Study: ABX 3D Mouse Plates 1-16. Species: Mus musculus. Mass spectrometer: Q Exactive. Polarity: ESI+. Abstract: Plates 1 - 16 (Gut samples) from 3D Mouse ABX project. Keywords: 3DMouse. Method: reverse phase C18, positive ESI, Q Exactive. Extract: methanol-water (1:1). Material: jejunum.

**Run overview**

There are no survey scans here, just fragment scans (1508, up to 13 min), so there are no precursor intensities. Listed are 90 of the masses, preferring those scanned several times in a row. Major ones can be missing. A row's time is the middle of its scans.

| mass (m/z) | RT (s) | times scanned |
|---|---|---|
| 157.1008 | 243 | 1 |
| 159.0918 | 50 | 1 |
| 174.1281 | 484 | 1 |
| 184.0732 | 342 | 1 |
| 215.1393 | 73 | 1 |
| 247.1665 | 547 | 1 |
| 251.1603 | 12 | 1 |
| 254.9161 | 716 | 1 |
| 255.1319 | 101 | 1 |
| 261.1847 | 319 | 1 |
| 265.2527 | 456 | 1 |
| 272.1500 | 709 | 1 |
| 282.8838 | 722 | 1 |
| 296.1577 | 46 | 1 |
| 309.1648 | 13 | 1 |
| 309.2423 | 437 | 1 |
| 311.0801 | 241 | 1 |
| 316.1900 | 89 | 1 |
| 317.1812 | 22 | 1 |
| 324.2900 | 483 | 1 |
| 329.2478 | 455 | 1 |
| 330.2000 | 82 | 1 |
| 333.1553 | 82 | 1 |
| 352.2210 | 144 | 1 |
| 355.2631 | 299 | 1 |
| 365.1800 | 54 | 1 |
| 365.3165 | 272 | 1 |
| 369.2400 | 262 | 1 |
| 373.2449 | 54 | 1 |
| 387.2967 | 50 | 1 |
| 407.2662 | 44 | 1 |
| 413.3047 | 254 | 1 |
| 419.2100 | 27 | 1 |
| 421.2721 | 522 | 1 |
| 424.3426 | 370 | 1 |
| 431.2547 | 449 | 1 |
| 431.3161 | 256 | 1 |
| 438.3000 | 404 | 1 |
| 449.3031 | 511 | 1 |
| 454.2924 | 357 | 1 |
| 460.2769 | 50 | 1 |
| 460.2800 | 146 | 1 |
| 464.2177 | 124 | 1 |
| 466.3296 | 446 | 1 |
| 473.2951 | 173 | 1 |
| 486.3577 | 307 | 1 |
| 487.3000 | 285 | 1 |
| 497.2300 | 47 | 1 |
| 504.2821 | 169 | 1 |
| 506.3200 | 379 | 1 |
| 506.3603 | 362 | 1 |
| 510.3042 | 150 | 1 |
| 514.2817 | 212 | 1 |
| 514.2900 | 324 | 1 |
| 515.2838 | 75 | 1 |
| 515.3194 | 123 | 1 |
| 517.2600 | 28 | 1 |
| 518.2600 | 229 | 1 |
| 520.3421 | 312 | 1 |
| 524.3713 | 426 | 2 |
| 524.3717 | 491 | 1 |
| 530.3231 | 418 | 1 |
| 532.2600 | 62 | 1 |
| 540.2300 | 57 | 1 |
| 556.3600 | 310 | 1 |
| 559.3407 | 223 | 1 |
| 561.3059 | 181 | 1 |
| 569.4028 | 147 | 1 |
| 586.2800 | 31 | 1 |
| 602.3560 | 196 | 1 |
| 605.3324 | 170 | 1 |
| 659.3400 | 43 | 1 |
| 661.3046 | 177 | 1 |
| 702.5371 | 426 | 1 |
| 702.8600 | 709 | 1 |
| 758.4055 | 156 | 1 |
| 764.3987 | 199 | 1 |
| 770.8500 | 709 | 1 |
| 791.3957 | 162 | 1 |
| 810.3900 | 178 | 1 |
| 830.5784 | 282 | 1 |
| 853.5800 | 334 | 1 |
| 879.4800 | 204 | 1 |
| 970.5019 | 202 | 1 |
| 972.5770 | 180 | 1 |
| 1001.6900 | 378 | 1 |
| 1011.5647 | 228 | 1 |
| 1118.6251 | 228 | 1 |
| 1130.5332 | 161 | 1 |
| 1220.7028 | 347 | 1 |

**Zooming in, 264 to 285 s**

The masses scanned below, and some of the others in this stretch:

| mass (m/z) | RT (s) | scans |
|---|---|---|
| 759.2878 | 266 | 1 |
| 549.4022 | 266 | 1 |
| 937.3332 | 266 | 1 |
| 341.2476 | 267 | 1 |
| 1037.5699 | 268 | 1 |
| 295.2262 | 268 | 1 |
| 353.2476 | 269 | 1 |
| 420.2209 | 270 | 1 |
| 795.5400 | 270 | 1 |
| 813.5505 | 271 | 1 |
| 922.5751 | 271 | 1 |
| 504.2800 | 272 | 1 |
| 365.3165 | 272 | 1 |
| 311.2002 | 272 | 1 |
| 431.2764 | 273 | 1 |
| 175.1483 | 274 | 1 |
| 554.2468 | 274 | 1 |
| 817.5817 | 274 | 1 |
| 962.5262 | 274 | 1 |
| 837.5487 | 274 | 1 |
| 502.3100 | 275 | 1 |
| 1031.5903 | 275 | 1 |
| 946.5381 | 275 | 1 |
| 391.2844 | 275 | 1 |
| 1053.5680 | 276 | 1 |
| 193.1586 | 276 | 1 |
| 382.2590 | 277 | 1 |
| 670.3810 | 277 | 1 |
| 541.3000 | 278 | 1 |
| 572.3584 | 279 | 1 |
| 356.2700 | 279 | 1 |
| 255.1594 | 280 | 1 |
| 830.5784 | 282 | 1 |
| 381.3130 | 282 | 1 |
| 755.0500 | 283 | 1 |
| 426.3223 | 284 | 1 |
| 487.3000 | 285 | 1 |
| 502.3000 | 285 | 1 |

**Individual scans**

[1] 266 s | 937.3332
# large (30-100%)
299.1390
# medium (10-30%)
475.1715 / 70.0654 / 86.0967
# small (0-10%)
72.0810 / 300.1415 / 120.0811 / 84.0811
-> C45H53N4O18+; most likely C45H52N4O18 as [M+H]+. No structure assigned.
Peak formulas, by exact mass: 299.1390: C17H19N2O3+ | 120.0811: C8H10N+ | 86.0967: C5H12N+ | 84.0811: C5H10N+ | 72.0810: C4H10N+ | 70.0654: C4H8N+
Candidates for C45H52N4O18 [M+H]+, with the chance of each: Bilirubin diglucuronide, C=CC1=C(C)C(=Cc2[nH]c(Cc3[nH]c(C=C4NC(=O)C(C)=C4C=C)c(C)c3CCC(=O)OC3OC(C(=O)O)C(O)C(O)C3O)c(CCC(=O)OC3OC(C(=O)O)C(O)C(O)C3O)c2C)NC1=O, p=0.27 | none of these, p=0.73

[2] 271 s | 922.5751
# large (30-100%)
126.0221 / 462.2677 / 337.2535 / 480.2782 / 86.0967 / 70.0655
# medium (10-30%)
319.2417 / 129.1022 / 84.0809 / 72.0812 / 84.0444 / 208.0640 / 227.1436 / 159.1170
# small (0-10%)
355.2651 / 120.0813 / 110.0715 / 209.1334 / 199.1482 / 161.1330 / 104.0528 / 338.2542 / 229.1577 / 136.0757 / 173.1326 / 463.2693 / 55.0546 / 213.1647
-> By mass alone: 161.1330 C12H17+, 159.1170 C12H15+, 120.0813 C8H10N+, 110.0715 C5H8N3+, 86.0967 C5H12N+, 84.0809 C5H10N+, 84.0444 C4H6NO+, 72.0812 C4H10N+, 70.0655 C4H8N+. Commonly read as 86.0967 (leucine or isoleucine immonium), 84.0809 (lysine or pipecolate immonium), 70.0655 (proline immonium), though other structures fit. No formula scored well. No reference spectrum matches.

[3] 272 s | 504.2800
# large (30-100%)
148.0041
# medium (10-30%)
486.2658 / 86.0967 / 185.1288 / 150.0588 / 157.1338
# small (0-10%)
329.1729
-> By mass alone: 157.1338 C8H17N2O+, 86.0967 C5H12N+. Commonly read as 86.0967 (leucine or isoleucine immonium), though other structures fit. No formula scored well. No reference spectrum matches.

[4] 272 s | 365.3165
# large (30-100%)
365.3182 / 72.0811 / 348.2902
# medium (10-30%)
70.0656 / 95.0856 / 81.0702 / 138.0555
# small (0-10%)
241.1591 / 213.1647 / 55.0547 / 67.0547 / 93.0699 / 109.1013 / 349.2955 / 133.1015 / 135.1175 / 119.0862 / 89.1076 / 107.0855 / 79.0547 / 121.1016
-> A weak lead: FA 18:3;O amide of putrescine, C22H40N2O2, [M+H]+.
Peak formulas, by exact mass: 365.3182: precursor | 348.2902: C22H38NO2+ (NH3 lost) | 138.0555: C7H8NO2+ | 135.1175: C10H15+ | 133.1015: C10H13+ | 121.1016: C9H13+ | 119.0862: C9H11+ | 109.1013: C8H13+ | 107.0855: C8H11+ | 95.0856: C7H11+ | 93.0699: C7H9+ | 89.1076: C4H13N2+ | 81.0702: C6H9+ | 79.0547: C6H7+ | 72.0811: C4H10N+ | 70.0656: C4H8N+ | 67.0547: C5H7+ | 55.0547: C4H7+

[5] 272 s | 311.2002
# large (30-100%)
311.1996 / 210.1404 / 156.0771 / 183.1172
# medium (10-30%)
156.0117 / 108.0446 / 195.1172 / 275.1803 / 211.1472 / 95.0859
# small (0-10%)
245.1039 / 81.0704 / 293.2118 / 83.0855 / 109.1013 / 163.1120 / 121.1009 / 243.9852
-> Best ion formula, uncertain: C21H27O2+.
Peak formulas, by exact mass: 311.1996: precursor | 275.1803: C21H23+ (2 H2O lost) | 210.1404: C16H18+• | 195.1172: C15H15+ | 183.1172: C14H15+ | 163.1120: C11H15O+ | 121.1009: C9H13+ | 109.1013: C8H13+ | 95.0859: C7H11+ | 83.0855: C6H11+ | 81.0704: C6H9+

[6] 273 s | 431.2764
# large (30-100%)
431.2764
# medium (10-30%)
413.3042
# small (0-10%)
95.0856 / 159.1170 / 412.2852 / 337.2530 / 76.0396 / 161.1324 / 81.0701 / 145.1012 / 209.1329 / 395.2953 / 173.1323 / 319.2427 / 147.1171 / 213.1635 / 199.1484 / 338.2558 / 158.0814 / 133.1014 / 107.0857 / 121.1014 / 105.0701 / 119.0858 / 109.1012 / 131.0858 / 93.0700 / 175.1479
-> C24H40NaO5+; most likely C24H40O5 as [M+Na]+. No structure assigned. Likely class: Steroids and steroid derivatives.
Peak formulas, by exact mass: 431.2764: precursor | 337.2530: C24H33O+ | 213.1635: C16H21+ | 209.1329: C16H17+ | 199.1484: C15H19+ | 175.1479: C13H19+ | 173.1323: C13H17+ | 161.1324: C12H17+ | 159.1170: C12H15+ | 147.1171: C11H15+ | 145.1012: C11H13+ | 133.1014: C10H13+ | 131.0858: C10H11+ | 121.1014: C9H13+ | 119.0858: C9H11+ | 109.1012: C8H13+ | 107.0857: C8H11+ | 105.0701: C8H9+ | 95.0856: C7H11+ | 93.0700: C7H9+ | 81.0701: C6H9+
Candidates for C24H40O5 [M+Na]+, with the chance of each: cholic acid, CC(CCC(=O)O)C1CCC2C3C(O)CC4CC(O)CCC4(C)C3CC(O)C12C, p=0.11 | CC(C(=O)OCCO)C1CCC2C3C(O)CC4CC(O)CCC4(C)C3CCC12C, p=0.05 | 3alpha,11beta,12beta-Trihydroxy-5beta-cholan-24-oic Acid, CC(CCC(=O)O)C1CCC2C3CCC4CC(O)CCC4(C)C3C(O)C(O)C12C, p=0.04 | 6a,12a-Dihydroxylithocholic acid, CC(CCC(=O)O)C1CCC2C3CC(O)C4CC(O)CCC4(C)C3CC(O)C12C, p=0.04 | 1,3,12-Trihydroxycholan-24-oic acid, CC(CCC(=O)O)C1CCC2C3CCC4CC(O)CC(O)C4(C)C3CC(O)C12C, p=0.03 | none of these, p=0.73

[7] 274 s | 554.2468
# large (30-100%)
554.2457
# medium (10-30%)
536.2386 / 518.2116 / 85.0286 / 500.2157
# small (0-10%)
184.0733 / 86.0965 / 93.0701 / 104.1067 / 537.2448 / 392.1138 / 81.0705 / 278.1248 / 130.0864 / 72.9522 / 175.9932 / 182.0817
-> Precursor loses 3 H2O to 500.2157. By mass alone: 130.0864 C6H12NO2+, 104.1067 C5H14NO+, 93.0701 C7H9+, 86.0965 C5H12N+, 85.0286 C4H5O2+, 81.0705 C6H9+. No formula scored well. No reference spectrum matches.

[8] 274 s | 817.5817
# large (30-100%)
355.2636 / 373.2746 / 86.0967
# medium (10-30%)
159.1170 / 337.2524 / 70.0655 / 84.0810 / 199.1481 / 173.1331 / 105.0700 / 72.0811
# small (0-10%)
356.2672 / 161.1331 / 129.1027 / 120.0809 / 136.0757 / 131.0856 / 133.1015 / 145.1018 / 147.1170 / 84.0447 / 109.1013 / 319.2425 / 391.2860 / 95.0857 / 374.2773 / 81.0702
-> By mass alone: 173.1331 C13H17+, 161.1331 C12H17+, 159.1170 C12H15+, 147.1170 C11H15+, 145.1018 C11H13+, 136.0757 C8H10NO+, 133.1015 C10H13+, 131.0856 C10H11+, 120.0809 C8H10N+, 105.0700 C8H9+, 86.0967 C5H12N+, 84.0810 C5H10N+, 72.0811 C4H10N+, 70.0655 C4H8N+. Commonly read as 86.0967 (leucine or isoleucine immonium), 70.0655 (proline immonium), though other structures fit. No formula scored well. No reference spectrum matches.

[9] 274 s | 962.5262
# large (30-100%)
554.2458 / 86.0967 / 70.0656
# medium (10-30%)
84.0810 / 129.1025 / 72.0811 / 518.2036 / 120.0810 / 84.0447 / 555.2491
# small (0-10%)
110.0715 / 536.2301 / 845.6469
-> By mass alone: 120.0810 C8H10N+, 110.0715 C5H8N3+, 86.0967 C5H12N+, 84.0810 C5H10N+, 84.0447 C4H6NO+, 72.0811 C4H10N+, 70.0656 C4H8N+. Commonly read as 120.0810 (phenylalanine immonium), 86.0967 (leucine or isoleucine immonium), 84.0810 (lysine or pipecolate immonium), though other structures fit. No formula scored well. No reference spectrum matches.

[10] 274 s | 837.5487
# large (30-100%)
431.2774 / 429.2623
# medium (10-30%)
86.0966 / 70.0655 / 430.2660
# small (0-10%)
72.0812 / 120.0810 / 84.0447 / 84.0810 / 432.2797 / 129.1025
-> By mass alone: 120.0810 C8H10N+, 86.0966 C5H12N+, 84.0810 C5H10N+, 84.0447 C4H6NO+, 72.0812 C4H10N+, 70.0655 C4H8N+. Commonly read as 86.0966 (leucine or isoleucine immonium), though other structures fit. No formula scored well. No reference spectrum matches.

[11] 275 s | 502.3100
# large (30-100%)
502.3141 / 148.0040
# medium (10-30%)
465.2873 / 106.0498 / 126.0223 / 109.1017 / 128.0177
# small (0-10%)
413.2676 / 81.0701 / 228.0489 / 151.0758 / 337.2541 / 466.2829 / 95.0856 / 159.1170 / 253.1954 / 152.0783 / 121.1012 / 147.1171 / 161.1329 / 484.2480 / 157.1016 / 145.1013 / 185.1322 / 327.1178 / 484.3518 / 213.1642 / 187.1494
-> By mass alone: 161.1329 C12H17+, 159.1170 C12H15+, 157.1016 C12H13+, 151.0758 C9H11O2+, 147.1171 C11H15+, 145.1013 C11H13+, 121.1012 C9H13+, 109.1017 C8H13+, 106.0498 C3H8NO3+, 95.0856 C7H11+, 81.0701 C6H9+. No formula scored well. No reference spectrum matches.

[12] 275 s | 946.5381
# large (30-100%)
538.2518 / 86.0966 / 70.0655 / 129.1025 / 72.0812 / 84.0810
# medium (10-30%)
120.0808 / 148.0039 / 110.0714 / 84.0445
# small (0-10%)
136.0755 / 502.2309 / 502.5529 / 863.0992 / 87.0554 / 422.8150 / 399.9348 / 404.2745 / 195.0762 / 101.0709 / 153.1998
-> By mass alone: 120.0808 C8H10N+, 110.0714 C5H8N3+, 101.0709 C4H9N2O+, 87.0554 C3H7N2O+, 86.0966 C5H12N+, 84.0810 C5H10N+, 84.0445 C4H6NO+, 72.0812 C4H10N+, 70.0655 C4H8N+. Commonly read as 120.0808 (phenylalanine immonium), 110.0714 (histidine immonium), 86.0966 (leucine or isoleucine immonium), though other structures fit. No formula scored well. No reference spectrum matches.

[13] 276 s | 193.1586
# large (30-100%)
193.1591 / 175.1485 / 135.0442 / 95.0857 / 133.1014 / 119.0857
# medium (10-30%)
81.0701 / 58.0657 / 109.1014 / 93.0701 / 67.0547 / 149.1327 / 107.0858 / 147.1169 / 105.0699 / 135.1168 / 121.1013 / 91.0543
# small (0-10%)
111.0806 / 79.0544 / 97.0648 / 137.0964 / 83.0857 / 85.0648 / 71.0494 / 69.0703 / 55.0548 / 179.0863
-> C13H21O+; most likely C13H20O as [M+H]+. No structure assigned.
Peak formulas, by exact mass: 193.1591: precursor | 175.1485: C13H19+ (H2O lost) | 149.1327: C11H17+ (C2H4O lost) | 147.1169: C11H15+ (C2H6O lost) | 137.0964: C9H13O+ (C4H8 lost) | 135.1168: C10H15+ (C3H6O lost) | 133.1014: C10H13+ (C3H8O lost) | 121.1013: C9H13+ (C4H8O lost) | 119.0857: C9H11+ (C4H10O lost) | 111.0806: C7H11O+ (C6H10 lost) | 109.1014: C8H13+ (C5H8O lost) | 107.0858: C8H11+ (C5H10O lost) | 105.0699: C8H9+ (C5H12O lost) | 97.0648: C6H9O+ (C7H12 lost) | 95.0857: C7H11+ (C6H10O lost) | 93.0701: C7H9+ | 91.0543: C7H7+ | 85.0648: C5H9O+ | 83.0857: C6H11+ | 81.0701: C6H9+ | 79.0544: C6H7+ | 71.0494: C4H7O+ | 69.0703: C5H9+ | 67.0547: C5H7+ | 55.0548: C4H7+

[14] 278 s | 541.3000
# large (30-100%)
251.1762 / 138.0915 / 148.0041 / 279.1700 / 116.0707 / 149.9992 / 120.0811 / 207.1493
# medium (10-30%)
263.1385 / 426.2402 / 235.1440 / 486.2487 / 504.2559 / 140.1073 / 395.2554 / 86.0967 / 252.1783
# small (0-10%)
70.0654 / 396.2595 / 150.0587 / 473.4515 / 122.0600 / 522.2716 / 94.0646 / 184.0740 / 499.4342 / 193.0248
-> C29H41N4O6+; most likely C29H40N4O6 as [M+H]+. No structure assigned.
Peak formulas, by exact mass: 486.2487: C25H34N4O6+• | 426.2402: C24H32N3O4+ | 395.2554: C21H35N2O5+ | 279.1700: C15H23N2O3+ | 263.1385: C14H19N2O3+ | 251.1762: C14H23N2O2+ | 235.1440: C13H19N2O2+ | 207.1493: C12H19N2O+ | 193.0248: C8H5N2O4+ | 140.1073: C8H14NO+ | 138.0915: C8H12NO+ | 122.0600: C7H8NO+ | 120.0811: C8H10N+ | 116.0707: C5H10NO2+ | 94.0646: C6H8N+ | 86.0967: C5H12N+ | 70.0654: C4H8N+

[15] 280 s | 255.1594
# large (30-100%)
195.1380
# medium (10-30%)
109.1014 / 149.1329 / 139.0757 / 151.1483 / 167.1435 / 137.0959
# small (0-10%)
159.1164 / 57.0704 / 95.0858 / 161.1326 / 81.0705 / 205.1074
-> C14H23O4+; most likely C14H22O4 as [M+H]+. No structure assigned.
Peak formulas, by exact mass: 195.1380: C12H19O2+ (C2H4O2 lost) | 167.1435: C11H19O+ (C3H4O3 lost) | 161.1326: C12H17+ (C2H6O4 lost) | 159.1164: C12H15+ | 151.1483: C11H19+ | 149.1329: C11H17+ | 139.0757: C8H11O2+ | 137.0959: C9H13O+ | 109.1014: C8H13+ | 95.0858: C7H11+ | 81.0705: C6H9+ | 57.0704: C4H9+

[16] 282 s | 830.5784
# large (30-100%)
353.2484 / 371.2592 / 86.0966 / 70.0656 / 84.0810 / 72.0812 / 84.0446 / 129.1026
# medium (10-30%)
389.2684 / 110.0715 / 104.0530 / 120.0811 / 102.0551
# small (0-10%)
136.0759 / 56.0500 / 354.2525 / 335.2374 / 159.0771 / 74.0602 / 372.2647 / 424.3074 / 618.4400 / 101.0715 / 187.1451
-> Tentatively 7-Ketodeoxycholic acid, CC(CCC(=O)O)C1CCC2C3C(=O)CC4CC(O)CCC4(C)C3CC(O)C12C (C24H38O5, [2M+NH4]+). This ion alone may not settle the call.
Peak formulas, by exact mass: 618.4400: C36H60NO7+ | 424.3074: C24H42NO5+ | 389.2684: C24H37O4+ | 371.2592: C24H35O3+ | 353.2484: C24H33O2+ | 335.2374: C24H31O+ | 136.0759: C8H10NO+ | 120.0811: C8H10N+ | 102.0551: C4H8NO2+ | 86.0966: C5H12N+ | 84.0810: C5H10N+ | 84.0446: C4H6NO+ | 74.0602: C3H8NO+ | 72.0812: C4H10N+ | 70.0656: C4H8N+ | 56.0500: C3H6N+

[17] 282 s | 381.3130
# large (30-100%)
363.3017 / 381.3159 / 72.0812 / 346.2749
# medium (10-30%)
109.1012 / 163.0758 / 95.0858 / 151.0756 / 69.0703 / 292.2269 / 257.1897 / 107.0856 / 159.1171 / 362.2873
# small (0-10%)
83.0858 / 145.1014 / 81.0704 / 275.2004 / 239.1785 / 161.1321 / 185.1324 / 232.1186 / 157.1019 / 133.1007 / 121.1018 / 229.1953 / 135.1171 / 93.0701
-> Precursor loses H2O to 363.3017. By mass alone: 161.1321 C12H17+, 159.1171 C12H15+, 157.1019 C12H13+, 145.1014 C11H13+, 135.1171 C10H15+, 133.1007 C10H13+, 121.1018 C9H13+, 109.1012 C8H13+, 107.0856 C8H11+, 95.0858 C7H11+, 93.0701 C7H9+, 83.0858 C6H11+, 81.0704 C6H9+, 72.0812 C4H10N+, 69.0703 C5H9+. No formula scored well. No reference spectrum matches.

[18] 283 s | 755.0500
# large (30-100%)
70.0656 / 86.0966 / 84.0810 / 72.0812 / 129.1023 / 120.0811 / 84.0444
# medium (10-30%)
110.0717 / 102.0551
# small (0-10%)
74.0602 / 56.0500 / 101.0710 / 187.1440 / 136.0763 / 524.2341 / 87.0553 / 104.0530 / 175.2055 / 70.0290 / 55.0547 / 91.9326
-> By mass alone: 136.0763 C8H10NO+, 120.0811 C8H10N+, 102.0551 C4H8NO2+, 101.0710 C4H9N2O+, 87.0553 C3H7N2O+, 86.0966 C5H12N+, 84.0810 C5H10N+, 84.0444 C4H6NO+, 74.0602 C3H8NO+, 72.0812 C4H10N+, 70.0656 C4H8N+, 56.0500 C3H6N+. Commonly read as 120.0811 (phenylalanine immonium), 86.0966 (leucine or isoleucine immonium), 84.0810 (lysine or pipecolate immonium), though other structures fit. No formula scored well. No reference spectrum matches.

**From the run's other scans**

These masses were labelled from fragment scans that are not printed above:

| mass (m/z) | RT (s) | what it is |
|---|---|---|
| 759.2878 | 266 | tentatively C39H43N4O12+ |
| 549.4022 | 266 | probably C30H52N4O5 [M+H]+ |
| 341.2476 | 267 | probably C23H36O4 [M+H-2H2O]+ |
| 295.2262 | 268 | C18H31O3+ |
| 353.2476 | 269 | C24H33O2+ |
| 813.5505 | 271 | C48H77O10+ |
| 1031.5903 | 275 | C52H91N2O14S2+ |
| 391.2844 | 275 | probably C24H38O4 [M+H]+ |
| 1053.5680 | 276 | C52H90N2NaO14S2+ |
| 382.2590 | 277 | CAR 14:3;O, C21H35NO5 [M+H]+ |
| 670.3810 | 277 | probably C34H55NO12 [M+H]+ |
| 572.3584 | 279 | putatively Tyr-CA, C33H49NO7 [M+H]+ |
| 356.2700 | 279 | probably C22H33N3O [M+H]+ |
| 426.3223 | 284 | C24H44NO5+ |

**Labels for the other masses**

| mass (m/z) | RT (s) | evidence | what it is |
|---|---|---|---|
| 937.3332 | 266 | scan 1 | probably C45H52N4O18 [M+H]+ |
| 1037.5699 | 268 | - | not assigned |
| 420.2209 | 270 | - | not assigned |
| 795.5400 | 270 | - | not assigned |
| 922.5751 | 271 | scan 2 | not assigned |
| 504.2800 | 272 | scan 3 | not assigned |
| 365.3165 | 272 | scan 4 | tentatively FA 18:3;O amide of putrescine, C22H40N2O2 [M+H]+ |
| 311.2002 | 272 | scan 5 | tentatively C21H27O2+ |
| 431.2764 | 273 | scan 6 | probably C24H40O5 [M+Na]+ |
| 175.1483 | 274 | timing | probably [M+H-H2O]+ of the molecule that gives 193.1586 (C13H20O) |
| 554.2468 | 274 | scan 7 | not assigned |
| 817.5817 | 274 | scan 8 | not assigned |
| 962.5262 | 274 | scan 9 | not assigned |
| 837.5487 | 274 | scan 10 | not assigned |
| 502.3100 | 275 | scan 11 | not assigned |
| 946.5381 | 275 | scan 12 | not assigned |
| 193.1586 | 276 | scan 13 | probably C13H20O [M+H]+ |
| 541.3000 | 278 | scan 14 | probably C29H40N4O6 [M+H]+ |
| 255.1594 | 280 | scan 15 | probably C14H22O4 [M+H]+ |
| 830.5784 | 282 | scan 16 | tentatively 7-Ketodeoxycholic acid, C24H38O5 [2M+NH4]+ |
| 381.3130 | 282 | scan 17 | not assigned |
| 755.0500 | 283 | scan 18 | not assigned |
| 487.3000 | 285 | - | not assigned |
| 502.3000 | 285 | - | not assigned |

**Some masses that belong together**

- At 276 s, 2 masses probably come from one molecule, C13H20O: 193.1586 [M+H]+ and 175.1483 [M+H-H2O]+.